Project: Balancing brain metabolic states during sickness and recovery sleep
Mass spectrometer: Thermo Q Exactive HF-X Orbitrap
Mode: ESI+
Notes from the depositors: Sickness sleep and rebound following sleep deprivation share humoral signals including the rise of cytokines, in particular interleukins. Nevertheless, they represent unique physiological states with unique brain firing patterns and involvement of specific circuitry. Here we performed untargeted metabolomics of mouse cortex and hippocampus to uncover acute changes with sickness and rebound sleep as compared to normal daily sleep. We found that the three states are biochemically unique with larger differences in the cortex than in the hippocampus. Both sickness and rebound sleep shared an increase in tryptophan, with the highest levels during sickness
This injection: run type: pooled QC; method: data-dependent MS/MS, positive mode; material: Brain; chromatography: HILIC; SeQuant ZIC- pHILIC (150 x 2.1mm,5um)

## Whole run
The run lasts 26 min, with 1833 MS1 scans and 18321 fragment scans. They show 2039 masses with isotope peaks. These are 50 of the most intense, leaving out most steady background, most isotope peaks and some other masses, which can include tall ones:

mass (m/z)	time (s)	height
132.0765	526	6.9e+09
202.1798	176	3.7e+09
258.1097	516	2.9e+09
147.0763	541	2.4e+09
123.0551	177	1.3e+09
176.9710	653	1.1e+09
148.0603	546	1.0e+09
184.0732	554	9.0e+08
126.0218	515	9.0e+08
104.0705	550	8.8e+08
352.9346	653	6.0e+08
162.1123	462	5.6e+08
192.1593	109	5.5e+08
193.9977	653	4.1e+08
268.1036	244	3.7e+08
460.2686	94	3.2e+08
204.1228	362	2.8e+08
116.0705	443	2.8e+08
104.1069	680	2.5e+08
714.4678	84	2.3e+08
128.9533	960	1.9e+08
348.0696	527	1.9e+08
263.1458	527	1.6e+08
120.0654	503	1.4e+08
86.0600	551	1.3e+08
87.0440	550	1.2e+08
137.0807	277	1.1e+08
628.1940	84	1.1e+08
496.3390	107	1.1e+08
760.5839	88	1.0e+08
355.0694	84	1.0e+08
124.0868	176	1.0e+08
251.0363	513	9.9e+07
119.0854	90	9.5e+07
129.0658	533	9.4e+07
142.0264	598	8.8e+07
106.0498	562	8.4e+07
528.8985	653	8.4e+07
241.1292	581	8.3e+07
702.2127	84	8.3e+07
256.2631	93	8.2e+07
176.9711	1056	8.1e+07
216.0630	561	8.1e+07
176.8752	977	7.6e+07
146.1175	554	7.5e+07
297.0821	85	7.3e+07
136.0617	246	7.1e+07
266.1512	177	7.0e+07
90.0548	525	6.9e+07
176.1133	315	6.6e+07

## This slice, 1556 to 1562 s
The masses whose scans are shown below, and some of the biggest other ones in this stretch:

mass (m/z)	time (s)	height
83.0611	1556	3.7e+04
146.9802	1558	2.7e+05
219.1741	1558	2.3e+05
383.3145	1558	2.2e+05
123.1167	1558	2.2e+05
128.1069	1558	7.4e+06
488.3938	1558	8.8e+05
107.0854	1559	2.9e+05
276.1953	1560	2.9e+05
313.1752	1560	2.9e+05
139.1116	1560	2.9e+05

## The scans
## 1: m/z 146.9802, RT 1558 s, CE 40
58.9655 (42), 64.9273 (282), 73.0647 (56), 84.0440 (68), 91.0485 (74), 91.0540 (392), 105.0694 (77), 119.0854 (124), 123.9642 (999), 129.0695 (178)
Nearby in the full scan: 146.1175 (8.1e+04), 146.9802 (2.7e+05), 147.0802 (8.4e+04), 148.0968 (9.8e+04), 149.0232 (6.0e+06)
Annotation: Reads as inorganic or metal-containing ion. The spectrum may be mixed.

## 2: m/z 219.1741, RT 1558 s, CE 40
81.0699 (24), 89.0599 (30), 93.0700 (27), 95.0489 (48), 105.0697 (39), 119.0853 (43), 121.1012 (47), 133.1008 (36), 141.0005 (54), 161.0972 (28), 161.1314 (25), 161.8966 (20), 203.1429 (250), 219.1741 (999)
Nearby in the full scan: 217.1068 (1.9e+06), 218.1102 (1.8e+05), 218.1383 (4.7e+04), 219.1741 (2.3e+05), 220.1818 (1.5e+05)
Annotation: The ion is C15H23O+.
Peak assignments: 81.0699 C6H9+ | 93.0700 C7H9+ | 95.0489 C6H7O+ | 105.0697 C8H9+ | 119.0853 C9H11+ | 121.1012 C9H13+ | 133.1008 C10H13+ | 161.1314 C12H17+ | 203.1429 C14H19O+ | 219.1741 C15H23O+ (precursor)

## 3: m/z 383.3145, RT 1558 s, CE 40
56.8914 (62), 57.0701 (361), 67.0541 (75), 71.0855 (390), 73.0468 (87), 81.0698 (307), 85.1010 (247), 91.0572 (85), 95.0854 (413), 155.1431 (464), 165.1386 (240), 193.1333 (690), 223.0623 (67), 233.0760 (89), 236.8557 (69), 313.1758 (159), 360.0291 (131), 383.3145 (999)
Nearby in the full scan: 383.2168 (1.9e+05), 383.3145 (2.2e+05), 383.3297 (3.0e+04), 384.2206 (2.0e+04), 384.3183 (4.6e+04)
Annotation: Best ion formula, uncertain: C23H43O4+. May be an in-source fragment.
Peak assignments: 57.0701 C4H9+ | 67.0541 C5H7+ | 71.0855 C5H11+ | 81.0698 C6H9+ | 85.1010 C6H13+ | 95.0854 C7H11+ | 155.1431 C10H19O+ | 383.3145 C23H43O4+ (precursor)

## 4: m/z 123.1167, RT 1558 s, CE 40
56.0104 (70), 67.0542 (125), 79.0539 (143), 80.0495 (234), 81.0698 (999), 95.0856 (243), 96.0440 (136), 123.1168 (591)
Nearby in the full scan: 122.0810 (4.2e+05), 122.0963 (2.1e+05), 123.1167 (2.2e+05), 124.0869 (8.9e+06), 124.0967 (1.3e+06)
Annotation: The ion is C9H15+.
Peak assignments: 67.0542 C5H7+ | 79.0539 C6H7+ | 81.0698 C6H9+ | 95.0856 C7H11+ | 123.1168 C9H15+ (precursor)

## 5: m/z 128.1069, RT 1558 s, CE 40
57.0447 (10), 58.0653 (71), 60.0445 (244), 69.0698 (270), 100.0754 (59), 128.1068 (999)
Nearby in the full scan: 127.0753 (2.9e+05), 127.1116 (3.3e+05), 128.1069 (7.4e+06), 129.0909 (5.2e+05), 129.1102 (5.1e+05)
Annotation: The ion is C7H14NO+.
Peak assignments: 58.0653 C3H8N+ | 60.0445 C2H6NO+ | 69.0698 C5H9+ | 100.0754 C5H10NO+ | 128.1068 C7H14NO+ (precursor)

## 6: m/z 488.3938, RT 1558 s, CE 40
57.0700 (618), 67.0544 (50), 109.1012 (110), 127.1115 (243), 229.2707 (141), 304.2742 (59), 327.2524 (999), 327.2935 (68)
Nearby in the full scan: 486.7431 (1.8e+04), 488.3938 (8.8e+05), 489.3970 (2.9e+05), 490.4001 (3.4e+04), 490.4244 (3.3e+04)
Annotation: Best ion formula, uncertain: C27H54NO6+.
Peak assignments: 57.0700 C4H9+ | 67.0544 C5H7+ | 109.1012 C8H13+ | 127.1115 C8H15O+ | 327.2524 C19H35O4+

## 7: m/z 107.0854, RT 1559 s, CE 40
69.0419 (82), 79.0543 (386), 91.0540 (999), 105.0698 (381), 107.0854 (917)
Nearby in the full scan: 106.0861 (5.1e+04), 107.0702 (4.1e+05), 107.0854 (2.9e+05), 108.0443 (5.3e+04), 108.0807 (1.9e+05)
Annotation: The ion is C8H11+.
Chance of each structure for C8H12O [M+H-H2O]+: 2,5-dimethylcyclohexa-2,4-dien-1-ol, CC1=CC=C(C)C(O)C1 (7%) | 1,5-dimethylcyclohexa-2,4-dien-1-ol, CC1=CC=CC(C)(O)C1 (6%) | 1,4-dimethylcyclohexa-2,4-dien-1-ol, CC1=CCC(C)(O)C=C1 (5%) | none of these (82%)
Peak assignments: 79.0543 C6H7+ | 91.0540 C7H7+ | 107.0854 C8H11+ (precursor)

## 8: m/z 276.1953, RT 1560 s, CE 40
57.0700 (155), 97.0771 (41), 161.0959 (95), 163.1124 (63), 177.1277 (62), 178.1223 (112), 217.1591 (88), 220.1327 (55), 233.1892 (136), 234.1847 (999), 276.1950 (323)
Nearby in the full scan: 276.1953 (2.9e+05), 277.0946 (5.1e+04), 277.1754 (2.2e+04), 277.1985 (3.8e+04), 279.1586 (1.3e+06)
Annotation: The ion is C17H26NO2+.
Peak assignments: 57.0700 C4H9+ | 161.0959 C11H13O+ | 163.1124 C11H15O+ | 177.1277 C12H17O+ | 178.1223 C11H16NO+ | 217.1591 C15H21O+ | 220.1327 C13H18NO2+ | 233.1892 C16H25O+ | 234.1847 C15H24NO+ | 276.1950 C17H26NO2+ (precursor)

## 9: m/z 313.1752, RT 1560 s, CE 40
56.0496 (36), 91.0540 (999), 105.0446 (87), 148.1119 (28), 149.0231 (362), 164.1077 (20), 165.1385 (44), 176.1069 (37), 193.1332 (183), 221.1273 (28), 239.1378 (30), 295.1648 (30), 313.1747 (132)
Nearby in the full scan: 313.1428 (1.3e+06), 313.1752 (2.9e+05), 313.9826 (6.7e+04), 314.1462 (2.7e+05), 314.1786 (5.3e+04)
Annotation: Candidate ion formulas, none certain: C15H25N2O5+, score 0.94. The first would be C15H24N2O5 as [M+H]+. Under C15H25N2O5+: assigned ions: 193.1332 C11H17N2O+, 165.1385 C10H17N2+, 149.0231 C8H5O3+, 105.0446 C6H5N2+, 91.0540 C7H7+. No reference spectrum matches. The spectrum may be mixed.

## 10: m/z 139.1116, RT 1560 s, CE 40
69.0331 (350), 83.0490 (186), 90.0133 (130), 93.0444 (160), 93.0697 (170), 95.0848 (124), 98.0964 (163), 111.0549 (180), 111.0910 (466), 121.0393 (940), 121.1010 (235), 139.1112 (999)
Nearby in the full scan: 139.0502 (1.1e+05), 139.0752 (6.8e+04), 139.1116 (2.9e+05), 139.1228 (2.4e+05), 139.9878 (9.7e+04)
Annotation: The ion is C9H15O+. The spectrum may be mixed.

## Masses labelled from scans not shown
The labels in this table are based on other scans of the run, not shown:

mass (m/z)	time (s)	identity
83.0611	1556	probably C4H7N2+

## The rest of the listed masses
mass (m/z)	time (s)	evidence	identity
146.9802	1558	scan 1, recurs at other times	probably an inorganic or metal-containing ion (perhaps background, or a peak's tail)
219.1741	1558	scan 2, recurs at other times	C15H23O+ (perhaps background, or a peak's tail)
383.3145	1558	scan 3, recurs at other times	tentatively C23H43O4+ (perhaps background, or a peak's tail)
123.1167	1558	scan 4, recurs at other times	C9H15+ (perhaps background, or a peak's tail)
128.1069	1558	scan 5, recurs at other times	C7H14NO+ (perhaps background, or a peak's tail)
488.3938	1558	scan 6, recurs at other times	tentatively C27H54NO6+ (perhaps background, or a peak's tail)
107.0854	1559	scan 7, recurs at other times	C8H11+ (perhaps background, or a peak's tail)
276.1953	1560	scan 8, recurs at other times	C17H26NO2+ (perhaps background, or a peak's tail)
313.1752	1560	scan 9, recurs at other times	unlabelled (perhaps background, or a peak's tail)
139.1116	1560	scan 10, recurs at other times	probably C9H15O+ (the spectrum may be mixed) (perhaps background, or a peak's tail)